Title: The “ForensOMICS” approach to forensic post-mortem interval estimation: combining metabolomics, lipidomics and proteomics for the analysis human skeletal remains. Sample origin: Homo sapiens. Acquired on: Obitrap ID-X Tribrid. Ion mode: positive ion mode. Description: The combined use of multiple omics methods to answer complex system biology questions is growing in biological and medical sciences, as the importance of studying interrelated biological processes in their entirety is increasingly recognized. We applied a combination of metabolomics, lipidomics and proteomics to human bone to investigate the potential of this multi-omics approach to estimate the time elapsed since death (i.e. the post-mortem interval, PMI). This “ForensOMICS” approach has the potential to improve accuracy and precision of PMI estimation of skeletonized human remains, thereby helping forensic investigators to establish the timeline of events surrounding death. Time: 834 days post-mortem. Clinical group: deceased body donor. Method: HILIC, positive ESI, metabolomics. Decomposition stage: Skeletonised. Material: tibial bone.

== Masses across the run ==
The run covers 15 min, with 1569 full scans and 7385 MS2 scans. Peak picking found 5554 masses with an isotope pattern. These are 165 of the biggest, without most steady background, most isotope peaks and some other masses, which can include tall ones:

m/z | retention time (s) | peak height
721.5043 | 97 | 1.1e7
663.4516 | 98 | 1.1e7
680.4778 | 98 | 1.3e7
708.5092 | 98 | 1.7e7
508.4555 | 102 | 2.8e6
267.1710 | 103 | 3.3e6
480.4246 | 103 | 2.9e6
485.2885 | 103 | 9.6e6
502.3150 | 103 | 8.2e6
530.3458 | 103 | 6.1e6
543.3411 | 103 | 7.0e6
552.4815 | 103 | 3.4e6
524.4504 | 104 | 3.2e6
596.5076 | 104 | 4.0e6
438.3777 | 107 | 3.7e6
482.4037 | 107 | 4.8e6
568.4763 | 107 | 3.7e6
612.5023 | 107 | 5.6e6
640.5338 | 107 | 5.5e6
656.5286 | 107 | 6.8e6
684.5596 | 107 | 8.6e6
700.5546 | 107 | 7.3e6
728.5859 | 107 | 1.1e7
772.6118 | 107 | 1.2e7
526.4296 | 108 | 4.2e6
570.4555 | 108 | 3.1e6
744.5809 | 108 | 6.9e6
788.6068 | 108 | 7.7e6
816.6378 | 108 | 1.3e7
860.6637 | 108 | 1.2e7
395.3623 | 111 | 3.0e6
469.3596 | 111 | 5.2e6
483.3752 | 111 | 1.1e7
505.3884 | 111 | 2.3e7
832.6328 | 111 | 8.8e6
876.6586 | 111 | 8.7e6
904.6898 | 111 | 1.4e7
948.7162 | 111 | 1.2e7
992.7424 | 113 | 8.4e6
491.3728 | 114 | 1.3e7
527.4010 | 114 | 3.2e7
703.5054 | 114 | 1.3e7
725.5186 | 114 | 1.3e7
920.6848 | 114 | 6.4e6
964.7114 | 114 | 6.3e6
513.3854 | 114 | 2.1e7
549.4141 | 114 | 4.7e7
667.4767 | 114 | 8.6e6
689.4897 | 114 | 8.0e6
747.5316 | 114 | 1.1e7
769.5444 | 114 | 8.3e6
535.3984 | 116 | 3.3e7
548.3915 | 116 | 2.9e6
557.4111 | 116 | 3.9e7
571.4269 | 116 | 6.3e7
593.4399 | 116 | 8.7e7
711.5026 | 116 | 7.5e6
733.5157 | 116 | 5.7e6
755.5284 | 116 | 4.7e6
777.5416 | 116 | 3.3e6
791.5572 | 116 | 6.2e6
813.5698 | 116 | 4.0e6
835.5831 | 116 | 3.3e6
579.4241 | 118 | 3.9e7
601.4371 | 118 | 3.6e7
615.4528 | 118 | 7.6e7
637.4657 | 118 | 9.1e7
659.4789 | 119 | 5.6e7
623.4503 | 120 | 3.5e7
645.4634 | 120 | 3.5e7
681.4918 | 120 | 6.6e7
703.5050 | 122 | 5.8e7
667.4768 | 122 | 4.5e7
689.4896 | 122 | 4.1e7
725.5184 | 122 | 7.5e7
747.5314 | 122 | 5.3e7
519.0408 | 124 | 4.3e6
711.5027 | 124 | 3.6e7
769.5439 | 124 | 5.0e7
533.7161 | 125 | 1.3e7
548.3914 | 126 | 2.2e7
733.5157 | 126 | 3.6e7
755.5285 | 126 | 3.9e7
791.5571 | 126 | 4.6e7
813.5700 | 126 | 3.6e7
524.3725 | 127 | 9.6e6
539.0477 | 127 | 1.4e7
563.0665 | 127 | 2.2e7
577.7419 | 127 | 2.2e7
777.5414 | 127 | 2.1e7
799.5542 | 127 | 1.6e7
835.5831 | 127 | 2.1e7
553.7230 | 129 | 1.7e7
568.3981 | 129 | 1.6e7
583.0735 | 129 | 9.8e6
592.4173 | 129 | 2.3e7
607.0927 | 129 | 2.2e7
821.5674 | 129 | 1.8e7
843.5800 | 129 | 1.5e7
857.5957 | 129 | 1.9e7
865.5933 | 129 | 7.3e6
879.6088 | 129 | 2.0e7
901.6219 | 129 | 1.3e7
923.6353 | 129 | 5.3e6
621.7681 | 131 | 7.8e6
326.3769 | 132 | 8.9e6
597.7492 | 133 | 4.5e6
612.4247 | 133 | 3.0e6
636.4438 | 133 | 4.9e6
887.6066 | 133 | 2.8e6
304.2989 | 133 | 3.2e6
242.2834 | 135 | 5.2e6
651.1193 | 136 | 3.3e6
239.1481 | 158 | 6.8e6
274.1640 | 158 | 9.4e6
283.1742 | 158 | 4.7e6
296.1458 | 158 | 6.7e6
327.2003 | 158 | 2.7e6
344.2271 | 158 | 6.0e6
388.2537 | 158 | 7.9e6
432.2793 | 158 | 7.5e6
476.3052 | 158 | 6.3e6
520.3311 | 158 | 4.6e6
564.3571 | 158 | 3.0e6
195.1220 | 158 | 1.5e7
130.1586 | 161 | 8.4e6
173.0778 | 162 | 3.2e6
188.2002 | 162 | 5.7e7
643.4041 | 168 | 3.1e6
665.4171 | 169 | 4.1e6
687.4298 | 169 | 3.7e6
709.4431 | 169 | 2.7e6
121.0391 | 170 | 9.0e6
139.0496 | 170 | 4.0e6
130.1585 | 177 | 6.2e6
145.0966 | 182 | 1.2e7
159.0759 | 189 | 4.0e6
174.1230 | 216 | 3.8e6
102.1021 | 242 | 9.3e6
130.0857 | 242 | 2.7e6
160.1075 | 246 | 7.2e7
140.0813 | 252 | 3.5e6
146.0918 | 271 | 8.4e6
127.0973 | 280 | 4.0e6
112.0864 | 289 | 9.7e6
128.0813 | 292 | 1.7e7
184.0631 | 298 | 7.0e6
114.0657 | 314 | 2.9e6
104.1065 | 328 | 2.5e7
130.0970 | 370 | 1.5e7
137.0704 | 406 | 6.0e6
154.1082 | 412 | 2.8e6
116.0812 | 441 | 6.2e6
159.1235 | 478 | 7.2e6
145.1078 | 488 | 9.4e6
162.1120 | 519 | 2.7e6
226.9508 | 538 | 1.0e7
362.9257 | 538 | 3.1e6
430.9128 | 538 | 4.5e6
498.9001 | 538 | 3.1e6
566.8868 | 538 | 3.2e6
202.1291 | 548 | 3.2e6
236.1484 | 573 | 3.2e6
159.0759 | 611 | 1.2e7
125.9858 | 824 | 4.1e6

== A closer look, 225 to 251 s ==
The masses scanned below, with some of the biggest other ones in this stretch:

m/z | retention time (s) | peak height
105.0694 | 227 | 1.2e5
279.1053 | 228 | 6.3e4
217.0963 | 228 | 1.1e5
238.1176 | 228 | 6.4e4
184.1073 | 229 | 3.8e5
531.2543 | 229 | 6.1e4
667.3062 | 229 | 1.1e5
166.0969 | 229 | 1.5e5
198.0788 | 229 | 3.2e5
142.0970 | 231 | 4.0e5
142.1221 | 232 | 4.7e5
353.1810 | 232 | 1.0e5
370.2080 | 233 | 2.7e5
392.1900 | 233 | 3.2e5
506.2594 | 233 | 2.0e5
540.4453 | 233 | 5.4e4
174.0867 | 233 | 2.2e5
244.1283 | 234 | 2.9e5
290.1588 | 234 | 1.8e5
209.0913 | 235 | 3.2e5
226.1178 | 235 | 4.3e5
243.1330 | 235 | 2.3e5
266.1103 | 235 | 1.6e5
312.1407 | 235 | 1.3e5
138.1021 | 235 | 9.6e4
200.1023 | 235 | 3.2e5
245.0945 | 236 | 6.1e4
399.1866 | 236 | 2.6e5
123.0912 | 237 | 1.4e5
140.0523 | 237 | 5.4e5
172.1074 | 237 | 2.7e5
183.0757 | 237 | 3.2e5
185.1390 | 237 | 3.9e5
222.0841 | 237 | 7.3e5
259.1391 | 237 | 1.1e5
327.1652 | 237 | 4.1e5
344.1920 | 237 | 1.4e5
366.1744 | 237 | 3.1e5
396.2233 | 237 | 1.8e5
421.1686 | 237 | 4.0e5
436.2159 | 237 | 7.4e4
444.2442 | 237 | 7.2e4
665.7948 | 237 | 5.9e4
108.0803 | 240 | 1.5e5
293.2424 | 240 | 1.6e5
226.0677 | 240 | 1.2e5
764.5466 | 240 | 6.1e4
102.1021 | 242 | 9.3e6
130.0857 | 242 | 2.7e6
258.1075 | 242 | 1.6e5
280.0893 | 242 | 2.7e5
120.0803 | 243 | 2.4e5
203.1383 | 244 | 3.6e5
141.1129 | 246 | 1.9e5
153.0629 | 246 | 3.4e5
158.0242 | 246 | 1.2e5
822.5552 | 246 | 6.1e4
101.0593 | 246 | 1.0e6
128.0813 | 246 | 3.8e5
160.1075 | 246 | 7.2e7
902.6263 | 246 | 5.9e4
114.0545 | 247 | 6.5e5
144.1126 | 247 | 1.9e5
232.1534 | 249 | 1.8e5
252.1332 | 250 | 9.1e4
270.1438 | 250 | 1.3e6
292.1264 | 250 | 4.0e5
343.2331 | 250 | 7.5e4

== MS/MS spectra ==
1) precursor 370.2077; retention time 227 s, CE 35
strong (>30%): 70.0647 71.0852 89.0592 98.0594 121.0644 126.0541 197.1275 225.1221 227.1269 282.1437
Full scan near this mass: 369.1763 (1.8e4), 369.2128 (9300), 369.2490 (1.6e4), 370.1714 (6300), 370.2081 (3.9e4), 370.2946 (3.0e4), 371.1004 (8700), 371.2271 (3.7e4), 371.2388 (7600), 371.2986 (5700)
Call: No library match. No formula scored well.

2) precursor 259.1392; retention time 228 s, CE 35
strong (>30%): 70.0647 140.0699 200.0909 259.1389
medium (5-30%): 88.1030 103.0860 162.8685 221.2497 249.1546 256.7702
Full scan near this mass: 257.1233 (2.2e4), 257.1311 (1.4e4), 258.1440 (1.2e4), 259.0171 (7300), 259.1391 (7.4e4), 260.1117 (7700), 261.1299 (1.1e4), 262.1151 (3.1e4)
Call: Ion formula C10H19N4O4+; adduct and structure open. Another ion of the same compound would help confirm this.
Peaks:
  70.0647 C4H8N+
  103.0860 C4H11N2O+
  140.0699 C7H10NO2+
  200.0909 C9H14NO4+
  259.1389 C10H19N4O4+ precursor

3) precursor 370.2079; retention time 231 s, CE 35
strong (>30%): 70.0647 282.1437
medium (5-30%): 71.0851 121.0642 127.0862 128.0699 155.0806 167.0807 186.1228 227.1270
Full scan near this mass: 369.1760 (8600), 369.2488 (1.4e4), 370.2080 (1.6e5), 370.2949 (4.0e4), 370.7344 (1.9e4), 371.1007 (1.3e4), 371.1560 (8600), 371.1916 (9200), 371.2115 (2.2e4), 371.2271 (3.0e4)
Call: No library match. No formula scored well.

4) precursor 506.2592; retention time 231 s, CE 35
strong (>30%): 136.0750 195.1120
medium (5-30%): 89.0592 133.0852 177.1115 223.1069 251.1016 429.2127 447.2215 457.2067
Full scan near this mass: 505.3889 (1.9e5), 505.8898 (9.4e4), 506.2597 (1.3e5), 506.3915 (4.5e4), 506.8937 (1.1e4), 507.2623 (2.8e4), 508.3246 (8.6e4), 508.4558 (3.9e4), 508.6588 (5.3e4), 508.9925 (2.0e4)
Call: Tentative composition C24H36N5O7+. The spectrum may be mixed.
Peaks:
  136.0750 C8H10NO+
  195.1120 C10H15N2O2+
  223.1069 C11H15N2O3+
  251.1016 C12H15N2O4+
  447.2215 C22H31N4O6+
  457.2067 C23H29N4O6+

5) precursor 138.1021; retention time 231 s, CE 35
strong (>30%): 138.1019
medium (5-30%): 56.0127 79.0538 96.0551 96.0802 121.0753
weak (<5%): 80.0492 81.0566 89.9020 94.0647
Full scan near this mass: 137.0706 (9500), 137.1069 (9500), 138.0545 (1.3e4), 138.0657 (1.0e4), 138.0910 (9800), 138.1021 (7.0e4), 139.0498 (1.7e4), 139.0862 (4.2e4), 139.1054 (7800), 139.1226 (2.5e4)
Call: Ion formula C7H12N3+; adduct and structure open.
Peaks:
  79.0538 C6H7+
  80.0492 C5H6N+
  94.0647 C6H8N+
  96.0551 C4H6N3+
  96.0802 C6H10N+
  121.0753 C7H9N2+
  138.1019 C7H12N3+ precursor

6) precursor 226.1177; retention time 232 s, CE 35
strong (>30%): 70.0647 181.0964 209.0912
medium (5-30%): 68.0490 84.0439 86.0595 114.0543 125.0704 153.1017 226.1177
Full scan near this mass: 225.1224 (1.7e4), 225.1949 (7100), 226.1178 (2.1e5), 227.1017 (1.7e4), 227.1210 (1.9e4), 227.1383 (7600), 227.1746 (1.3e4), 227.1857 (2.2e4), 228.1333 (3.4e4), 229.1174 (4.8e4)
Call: Ion formula C10H16N3O3+; adduct and structure open.
Peaks:
  68.0490 C4H6N+
  70.0647 C4H8N+
  84.0439 C4H6NO+
  86.0595 C4H8NO+
  114.0543 C5H8NO2+
  125.0704 C6H9N2O+
  153.1017 C8H13N2O+
  181.0964 C9H13N2O2+
  209.0912 C10H13N2O3+
  226.1177 C10H16N3O3+ precursor

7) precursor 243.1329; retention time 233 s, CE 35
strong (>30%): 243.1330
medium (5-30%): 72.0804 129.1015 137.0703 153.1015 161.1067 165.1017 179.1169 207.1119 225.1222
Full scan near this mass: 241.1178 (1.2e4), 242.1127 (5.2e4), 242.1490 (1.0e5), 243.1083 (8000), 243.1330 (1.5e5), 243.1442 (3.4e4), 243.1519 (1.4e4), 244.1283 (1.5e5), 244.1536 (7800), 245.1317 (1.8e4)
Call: C11H19N2O4+; most likely C11H18N2O4 as [M+H]+. No structure assigned.
Peaks:
  72.0804 C4H10N+
  129.1015 C6H13N2O+
  137.0703 C7H9N2O+
  153.1015 C8H13N2O+
  161.1067 C10H13N2+
  165.1017 C9H13N2O+
  179.1169 C10H15N2O+
  207.1119 C11H15N2O2+
  225.1222 C11H17N2O3+
  243.1330 C11H19N2O4+ precursor

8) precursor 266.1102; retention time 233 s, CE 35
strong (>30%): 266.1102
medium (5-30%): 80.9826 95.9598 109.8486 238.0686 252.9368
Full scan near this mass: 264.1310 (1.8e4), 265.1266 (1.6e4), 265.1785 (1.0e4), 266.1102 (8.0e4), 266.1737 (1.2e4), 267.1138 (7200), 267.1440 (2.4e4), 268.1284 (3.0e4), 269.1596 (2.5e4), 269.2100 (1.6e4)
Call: Ion formula C10H17N3NaO4+; adduct and structure open. Another ion of the same compound would help confirm this.

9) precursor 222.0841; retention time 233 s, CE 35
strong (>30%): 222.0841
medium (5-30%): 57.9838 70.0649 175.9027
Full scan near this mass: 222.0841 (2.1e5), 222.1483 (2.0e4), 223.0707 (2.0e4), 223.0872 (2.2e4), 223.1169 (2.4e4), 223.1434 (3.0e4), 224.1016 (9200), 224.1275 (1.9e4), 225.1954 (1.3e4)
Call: Ion formula C8H13N3NaO3+; adduct and structure open. Another ion of the same compound would help confirm this.

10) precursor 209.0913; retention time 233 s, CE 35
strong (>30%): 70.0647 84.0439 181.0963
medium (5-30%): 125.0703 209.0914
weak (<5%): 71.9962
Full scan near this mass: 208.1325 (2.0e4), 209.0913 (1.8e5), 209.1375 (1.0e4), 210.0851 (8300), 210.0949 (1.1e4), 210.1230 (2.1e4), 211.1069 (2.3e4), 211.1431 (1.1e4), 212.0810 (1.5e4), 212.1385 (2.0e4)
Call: Elutes with scan 6, whose fragments include this mass, so it may be a piece broken off in the ion source. Without that clue: Ion formula C10H13N2O3+; adduct and structure open. Class: Carboxylic acids and derivatives.
Peaks:
  70.0647 C4H8N+
  84.0439 C4H6NO+
  125.0703 C6H9N2O+
  181.0963 C9H13N2O2+
  209.0914 C10H13N2O3+ precursor

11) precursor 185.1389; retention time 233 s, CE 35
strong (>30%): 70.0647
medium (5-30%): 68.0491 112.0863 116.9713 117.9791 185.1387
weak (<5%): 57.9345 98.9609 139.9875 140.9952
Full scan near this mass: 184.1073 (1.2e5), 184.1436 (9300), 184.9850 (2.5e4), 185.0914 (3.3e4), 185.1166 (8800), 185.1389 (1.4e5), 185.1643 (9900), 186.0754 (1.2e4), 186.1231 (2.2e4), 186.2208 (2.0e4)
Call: Ion formula C8H17N4O+; adduct and structure open.
Peaks:
  68.0491 C4H6N+
  70.0647 C4H8N+
  112.0863 C5H10N3+
  185.1387 C8H17N4O+ precursor

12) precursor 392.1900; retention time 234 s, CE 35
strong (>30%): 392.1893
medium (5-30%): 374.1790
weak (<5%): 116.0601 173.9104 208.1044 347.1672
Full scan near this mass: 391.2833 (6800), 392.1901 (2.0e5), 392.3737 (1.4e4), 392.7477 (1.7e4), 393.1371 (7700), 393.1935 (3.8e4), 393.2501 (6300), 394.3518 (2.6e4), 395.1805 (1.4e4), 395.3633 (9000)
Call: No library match. No formula scored well. Neutral losses: H2O to 374.1790, CH3NO to 347.1672.

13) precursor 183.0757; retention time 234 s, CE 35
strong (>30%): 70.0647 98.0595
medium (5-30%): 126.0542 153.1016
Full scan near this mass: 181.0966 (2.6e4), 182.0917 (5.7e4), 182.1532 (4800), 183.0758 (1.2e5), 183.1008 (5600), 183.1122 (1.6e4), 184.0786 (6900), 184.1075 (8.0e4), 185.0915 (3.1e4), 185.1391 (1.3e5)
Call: Ion formula C8H11N2O3+; adduct and structure open.
Peaks:
  70.0647 C4H8N+
  98.0595 C5H8NO+
  126.0542 C6H8NO2+

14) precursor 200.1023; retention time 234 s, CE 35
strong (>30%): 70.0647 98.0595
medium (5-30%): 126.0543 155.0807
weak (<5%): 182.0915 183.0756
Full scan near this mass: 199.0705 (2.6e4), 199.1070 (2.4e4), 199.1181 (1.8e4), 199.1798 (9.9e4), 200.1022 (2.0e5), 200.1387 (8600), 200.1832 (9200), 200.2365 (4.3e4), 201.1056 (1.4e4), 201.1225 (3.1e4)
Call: [M+H]+ of C8H13N3O3; a weak lead is N-(2-amino-2-oxoethyl)-1-formylpyrrolidine-2-carboxamide, NC(=O)CNC(=O)C1CCCN1C=O or something close to it.
Peaks:
  70.0647 C4H8N+
  98.0595 C5H8NO+
  126.0543 C6H8NO2+
  155.0807 C7H11N2O2+
  182.0915 C8H12N3O2+
  183.0756 C8H11N2O3+

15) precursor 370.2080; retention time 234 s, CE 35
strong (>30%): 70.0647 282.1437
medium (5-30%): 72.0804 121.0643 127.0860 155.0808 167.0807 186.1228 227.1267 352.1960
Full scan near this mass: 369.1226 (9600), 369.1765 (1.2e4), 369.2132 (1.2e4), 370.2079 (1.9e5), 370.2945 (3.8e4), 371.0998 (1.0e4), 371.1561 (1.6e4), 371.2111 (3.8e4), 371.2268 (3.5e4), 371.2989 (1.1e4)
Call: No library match. No formula scored well.

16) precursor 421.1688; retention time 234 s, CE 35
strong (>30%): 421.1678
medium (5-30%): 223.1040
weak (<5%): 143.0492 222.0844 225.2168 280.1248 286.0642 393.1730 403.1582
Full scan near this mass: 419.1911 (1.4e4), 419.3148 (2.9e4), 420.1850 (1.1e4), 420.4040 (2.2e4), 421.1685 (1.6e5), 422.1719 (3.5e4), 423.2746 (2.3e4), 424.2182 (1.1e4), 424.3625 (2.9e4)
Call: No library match. No formula scored well. Neutral losses: H2O to 403.1582, CO to 393.1730.

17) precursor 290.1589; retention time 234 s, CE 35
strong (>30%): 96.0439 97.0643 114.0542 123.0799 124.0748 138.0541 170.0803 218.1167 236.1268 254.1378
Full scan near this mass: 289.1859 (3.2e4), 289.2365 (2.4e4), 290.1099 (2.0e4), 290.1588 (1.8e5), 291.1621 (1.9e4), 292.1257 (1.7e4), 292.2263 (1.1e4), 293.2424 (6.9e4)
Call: Tentative composition C13H24NO6+.
Peaks:
  96.0439 C5H6NO+
  97.0643 C6H9O+
  114.0542 C5H8NO2+
  123.0799 C8H11O+
  124.0748 C7H10NO+
  138.0541 C7H8NO2+
  170.0803 C8H12NO3+
  218.1167 C13H16NO2+
  236.1268 C13H18NO3+
  254.1378 C13H20NO4+

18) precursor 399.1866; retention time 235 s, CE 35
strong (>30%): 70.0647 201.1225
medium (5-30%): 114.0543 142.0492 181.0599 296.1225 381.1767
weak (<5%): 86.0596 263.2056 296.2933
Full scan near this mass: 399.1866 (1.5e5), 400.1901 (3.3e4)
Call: C17H27N4O7+; most likely C17H26N4O7 as [M+H]+. No structure assigned. Class: Polypeptides. A better scan would help confirm this.
Peaks:
  70.0647 C4H8N+
  86.0596 C4H8NO+
  114.0543 C5H8NO2+
  142.0492 C6H8NO3+
  181.0599 C8H9N2O3+
  201.1225 C9H17N2O3+
  296.1225 C13H18N3O5+

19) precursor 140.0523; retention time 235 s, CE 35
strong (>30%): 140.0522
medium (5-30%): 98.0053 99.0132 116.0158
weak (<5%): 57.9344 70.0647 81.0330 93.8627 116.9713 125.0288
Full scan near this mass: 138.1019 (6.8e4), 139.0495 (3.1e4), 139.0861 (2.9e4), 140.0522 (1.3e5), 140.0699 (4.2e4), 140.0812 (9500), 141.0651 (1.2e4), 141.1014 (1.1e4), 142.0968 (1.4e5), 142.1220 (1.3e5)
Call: Tentative composition C7H10NS+.
Peaks:
  70.0647 C4H8N+
  98.0053 C4H4NS+
  140.0522 C7H10NS+ precursor

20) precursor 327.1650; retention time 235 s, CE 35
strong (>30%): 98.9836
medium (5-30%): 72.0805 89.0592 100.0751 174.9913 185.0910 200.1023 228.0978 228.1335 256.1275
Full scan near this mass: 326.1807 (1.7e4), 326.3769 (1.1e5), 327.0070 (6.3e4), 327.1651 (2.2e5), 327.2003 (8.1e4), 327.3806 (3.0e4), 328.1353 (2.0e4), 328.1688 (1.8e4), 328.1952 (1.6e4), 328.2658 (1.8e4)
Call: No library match. No formula scored well.

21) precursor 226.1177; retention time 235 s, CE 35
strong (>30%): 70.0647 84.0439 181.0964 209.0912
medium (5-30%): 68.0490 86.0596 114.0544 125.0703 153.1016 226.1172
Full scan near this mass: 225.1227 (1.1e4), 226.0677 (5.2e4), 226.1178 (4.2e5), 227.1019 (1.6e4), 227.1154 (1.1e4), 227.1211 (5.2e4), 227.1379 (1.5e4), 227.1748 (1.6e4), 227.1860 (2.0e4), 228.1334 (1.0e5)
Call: Ion formula C10H16N3O3+; adduct and structure open.
Peaks:
  68.0490 C4H6N+
  70.0647 C4H8N+
  84.0439 C4H6NO+
  86.0596 C4H8NO+
  114.0544 C5H8NO2+
  125.0703 C6H9N2O+
  153.1016 C8H13N2O+
  181.0964 C9H13N2O2+
  209.0912 C10H13N2O3+
  226.1172 C10H16N3O3+ precursor

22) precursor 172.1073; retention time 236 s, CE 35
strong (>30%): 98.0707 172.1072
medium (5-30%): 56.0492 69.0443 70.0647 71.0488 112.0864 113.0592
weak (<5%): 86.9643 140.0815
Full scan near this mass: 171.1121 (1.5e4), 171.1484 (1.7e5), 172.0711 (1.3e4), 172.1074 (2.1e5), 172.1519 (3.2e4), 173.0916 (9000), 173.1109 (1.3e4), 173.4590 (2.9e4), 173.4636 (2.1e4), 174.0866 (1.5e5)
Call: C7H14N3O2+; most likely C7H13N3O2 as [M+H]+. No structure assigned.
Peaks:
  56.0492 C3H6N+
  69.0443 C3H5N2+
  70.0647 C4H8N+
  71.0488 C4H7O+
  98.0707 C4H8N3+
  112.0864 C5H10N3+
  113.0592 C6H9O2+
  172.1072 C7H14N3O2+ precursor

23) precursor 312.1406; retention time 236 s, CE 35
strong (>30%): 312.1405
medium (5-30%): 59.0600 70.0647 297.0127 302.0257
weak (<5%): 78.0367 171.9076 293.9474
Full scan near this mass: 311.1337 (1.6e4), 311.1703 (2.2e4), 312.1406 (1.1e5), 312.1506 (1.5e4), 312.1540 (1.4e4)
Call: Tentative composition C13H23NNaO6+. Another ion of the same compound would help confirm this.

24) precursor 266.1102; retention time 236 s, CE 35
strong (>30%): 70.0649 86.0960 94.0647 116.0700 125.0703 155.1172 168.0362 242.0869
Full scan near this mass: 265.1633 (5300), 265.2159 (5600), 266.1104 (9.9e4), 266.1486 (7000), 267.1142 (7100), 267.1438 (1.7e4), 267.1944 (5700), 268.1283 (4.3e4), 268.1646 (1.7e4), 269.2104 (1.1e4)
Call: Ion formula C10H17N3NaO4+; adduct and structure open. Another ion of the same compound would help confirm this.
Peaks:
  70.0649 C4H8N+
  86.0960 C5H12N+
  94.0647 C6H8N+
  116.0700 C5H10NO2+
  125.0703 C6H9N2O+
  155.1172 C8H15N2O+
  168.0362 C4H7N3NaO3+

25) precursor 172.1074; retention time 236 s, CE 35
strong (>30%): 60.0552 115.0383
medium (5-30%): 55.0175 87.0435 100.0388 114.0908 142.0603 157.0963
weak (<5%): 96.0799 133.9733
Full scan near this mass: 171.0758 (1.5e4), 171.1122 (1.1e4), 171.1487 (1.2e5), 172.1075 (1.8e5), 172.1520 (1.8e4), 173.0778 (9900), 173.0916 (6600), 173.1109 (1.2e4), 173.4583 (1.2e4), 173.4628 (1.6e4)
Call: C7H14N3O2+; most likely C7H13N3O2 as [M+H]+. No structure assigned.
Peaks:
  55.0175 C3H3O+
  87.0435 C4H7O2+
  96.0799 C6H10N+
  100.0388 C4H6NO2+
  114.0908 C6H12NO+
  142.0603 C5H8N3O2+

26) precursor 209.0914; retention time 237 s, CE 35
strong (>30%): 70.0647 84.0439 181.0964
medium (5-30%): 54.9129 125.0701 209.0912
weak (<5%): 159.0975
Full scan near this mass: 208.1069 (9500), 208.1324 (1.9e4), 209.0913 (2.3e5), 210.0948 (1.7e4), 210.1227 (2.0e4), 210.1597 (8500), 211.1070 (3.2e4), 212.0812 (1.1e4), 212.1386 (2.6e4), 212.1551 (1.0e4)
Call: Elutes with scan 6, whose fragments include this mass, so it may be a piece formed before the scan. From this scan alone: Ion formula C10H13N2O3+; adduct and structure open.
Peaks:
  70.0647 C4H8N+
  84.0439 C4H6NO+
  125.0701 C6H9N2O+
  181.0964 C9H13N2O2+
  209.0912 C10H13N2O3+ precursor

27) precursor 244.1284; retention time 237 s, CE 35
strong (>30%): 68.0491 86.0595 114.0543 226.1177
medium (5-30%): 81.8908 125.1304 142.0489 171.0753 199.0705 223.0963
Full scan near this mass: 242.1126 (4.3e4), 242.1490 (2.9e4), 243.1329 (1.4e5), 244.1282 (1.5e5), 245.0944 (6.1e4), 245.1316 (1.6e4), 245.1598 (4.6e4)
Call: Ion formula C10H18N3O4+; adduct and structure open.
Peaks:
  68.0491 C4H6N+
  86.0595 C4H8NO+
  114.0543 C5H8NO2+
  142.0489 C6H8NO3+
  171.0753 C7H11N2O3+
  199.0705 C8H11N2O4+
  226.1177 C10H16N3O3+

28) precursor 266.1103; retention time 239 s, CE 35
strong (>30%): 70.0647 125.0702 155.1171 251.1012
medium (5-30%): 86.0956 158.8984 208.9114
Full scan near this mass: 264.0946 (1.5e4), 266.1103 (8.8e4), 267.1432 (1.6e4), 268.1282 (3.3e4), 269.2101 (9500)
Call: Ion formula C10H17N3NaO4+; adduct and structure open. Another ion of the same compound would help confirm this.
Peaks:
  70.0647 C4H8N+
  86.0956 C5H12N+
  125.0702 C6H9N2O+
  155.1171 C8H15N2O+

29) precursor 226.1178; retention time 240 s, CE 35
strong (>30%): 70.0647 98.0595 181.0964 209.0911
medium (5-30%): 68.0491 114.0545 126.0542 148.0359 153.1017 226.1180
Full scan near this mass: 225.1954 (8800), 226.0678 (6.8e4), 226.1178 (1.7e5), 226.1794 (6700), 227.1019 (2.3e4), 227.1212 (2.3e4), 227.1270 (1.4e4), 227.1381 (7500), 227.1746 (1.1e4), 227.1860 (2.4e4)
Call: Appears at about the same time as scan 27, whose fragments include this mass, so it may be a piece broken off in the ion source. Without that clue: Ion formula C10H16N3O3+; adduct and structure open.
Peaks:
  68.0491 C4H6N+
  70.0647 C4H8N+
  98.0595 C5H8NO+
  114.0545 C5H8NO2+
  126.0542 C6H8NO2+
  153.1017 C8H13N2O+
  181.0964 C9H13N2O2+
  209.0911 C10H13N2O3+
  226.1180 C10H16N3O3+ precursor

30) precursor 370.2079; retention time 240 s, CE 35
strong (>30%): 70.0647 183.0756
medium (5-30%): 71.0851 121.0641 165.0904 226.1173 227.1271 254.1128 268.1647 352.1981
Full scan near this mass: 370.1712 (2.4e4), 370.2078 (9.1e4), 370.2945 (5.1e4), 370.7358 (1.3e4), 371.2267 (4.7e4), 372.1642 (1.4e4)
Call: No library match. No formula scored well.

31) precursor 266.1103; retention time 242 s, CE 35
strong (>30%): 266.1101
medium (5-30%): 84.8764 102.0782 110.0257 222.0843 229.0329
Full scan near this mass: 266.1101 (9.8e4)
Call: Tentative composition C10H17N3NaO4+. Another ion of the same compound would help confirm this.

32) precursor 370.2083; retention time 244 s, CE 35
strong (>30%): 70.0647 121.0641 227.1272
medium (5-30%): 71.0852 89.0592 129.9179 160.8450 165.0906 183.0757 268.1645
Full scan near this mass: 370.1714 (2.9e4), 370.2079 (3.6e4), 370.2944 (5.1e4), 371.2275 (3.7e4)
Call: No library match. No formula scored well. The spectrum may be mixed.

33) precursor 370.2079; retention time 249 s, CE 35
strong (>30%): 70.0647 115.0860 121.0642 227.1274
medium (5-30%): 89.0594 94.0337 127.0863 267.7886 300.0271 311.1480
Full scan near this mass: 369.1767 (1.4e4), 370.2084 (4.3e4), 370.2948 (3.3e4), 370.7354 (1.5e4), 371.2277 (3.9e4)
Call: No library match. No formula scored well. The spectrum may be mixed.

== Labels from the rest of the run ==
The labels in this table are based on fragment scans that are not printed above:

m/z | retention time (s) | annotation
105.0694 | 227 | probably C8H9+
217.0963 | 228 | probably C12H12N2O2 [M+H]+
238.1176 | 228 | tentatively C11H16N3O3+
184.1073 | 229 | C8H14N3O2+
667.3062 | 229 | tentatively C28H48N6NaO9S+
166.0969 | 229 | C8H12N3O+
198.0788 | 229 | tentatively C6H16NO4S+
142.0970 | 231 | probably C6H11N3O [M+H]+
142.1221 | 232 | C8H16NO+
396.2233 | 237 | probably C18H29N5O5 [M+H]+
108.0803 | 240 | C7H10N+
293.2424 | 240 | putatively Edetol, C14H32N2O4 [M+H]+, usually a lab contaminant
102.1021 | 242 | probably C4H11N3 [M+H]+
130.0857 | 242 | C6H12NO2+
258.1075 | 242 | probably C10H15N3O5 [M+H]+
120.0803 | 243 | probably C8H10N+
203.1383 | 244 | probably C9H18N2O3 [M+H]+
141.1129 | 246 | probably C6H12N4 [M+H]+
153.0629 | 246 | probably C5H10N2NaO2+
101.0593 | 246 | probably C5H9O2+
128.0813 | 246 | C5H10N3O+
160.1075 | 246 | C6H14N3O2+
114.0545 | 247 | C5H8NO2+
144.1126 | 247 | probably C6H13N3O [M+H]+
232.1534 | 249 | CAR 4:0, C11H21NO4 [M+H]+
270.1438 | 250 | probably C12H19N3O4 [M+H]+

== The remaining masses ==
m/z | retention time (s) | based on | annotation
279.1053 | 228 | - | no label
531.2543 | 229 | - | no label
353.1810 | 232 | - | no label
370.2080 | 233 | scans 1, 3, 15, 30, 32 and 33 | no label
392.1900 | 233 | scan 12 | no label
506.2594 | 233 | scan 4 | tentatively C24H36N5O7+ (the spectrum may be mixed)
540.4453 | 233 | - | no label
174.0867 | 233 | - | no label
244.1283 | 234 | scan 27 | C10H18N3O4+
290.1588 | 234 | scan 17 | tentatively C13H24NO6+
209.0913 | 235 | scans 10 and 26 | C10H13N2O3+
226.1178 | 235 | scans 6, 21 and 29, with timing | C10H16N3O3+, probably an in-source fragment of the molecule that gives 244.1283 (C10H18N3O4+)
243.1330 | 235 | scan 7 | probably C11H18N2O4 [M+H]+
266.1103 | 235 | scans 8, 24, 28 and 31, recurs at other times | probably C10H17N3NaO4+ (perhaps background, or a peak's tail)
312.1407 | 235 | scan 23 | tentatively C13H23NNaO6+
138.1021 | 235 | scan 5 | C7H12N3+
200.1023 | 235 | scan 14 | tentatively N-(2-amino-2-oxoethyl)-1-formylpyrrolidine-2-carboxamide or an isomer, C8H13N3O3 [M+H]+
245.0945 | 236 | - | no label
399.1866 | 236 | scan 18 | probably C17H26N4O7 [M+H]+
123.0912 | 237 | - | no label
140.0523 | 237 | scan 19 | tentatively C7H10NS+
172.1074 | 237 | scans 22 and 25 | probably C7H13N3O2 [M+H]+
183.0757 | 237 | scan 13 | C8H11N2O3+
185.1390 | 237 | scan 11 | C8H17N4O+
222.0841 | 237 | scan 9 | probably C8H13N3NaO3+
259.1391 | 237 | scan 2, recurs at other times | probably C10H19N4O4+ (perhaps background, or a peak's tail)
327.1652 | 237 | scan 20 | no label
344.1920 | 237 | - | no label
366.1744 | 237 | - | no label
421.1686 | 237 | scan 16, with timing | probably [M+Na]+ of the molecule that gives 399.1866 (C17H26N4O7)
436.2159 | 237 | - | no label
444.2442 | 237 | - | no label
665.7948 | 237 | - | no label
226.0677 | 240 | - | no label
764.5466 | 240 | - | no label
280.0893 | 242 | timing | probably [M+Na]+ of the molecule that gives 258.1075 (C10H15N3O5)
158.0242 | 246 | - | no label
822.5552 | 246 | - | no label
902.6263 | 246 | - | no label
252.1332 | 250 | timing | probably [M+H-H2O]+ of the molecule that gives 270.1438 (C12H19N3O4)
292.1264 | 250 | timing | probably [M+Na]+ of the molecule that gives 270.1438 (C12H19N3O4)
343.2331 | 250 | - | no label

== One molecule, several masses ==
- At 236 s, 2 masses probably come from one molecule, C17H26N4O7: 399.1866 [M+H]+ and 421.1686 [M+Na]+.
- At 242 s, 2 masses probably come from one molecule, C10H15N3O5: 258.1075 [M+H]+ and 280.0893 [M+Na]+.
- At 250 s, 3 masses probably come from one molecule, C12H19N3O4: 270.1438 [M+H]+, 292.1264 [M+Na]+ and 252.1332 [M+H-H2O]+.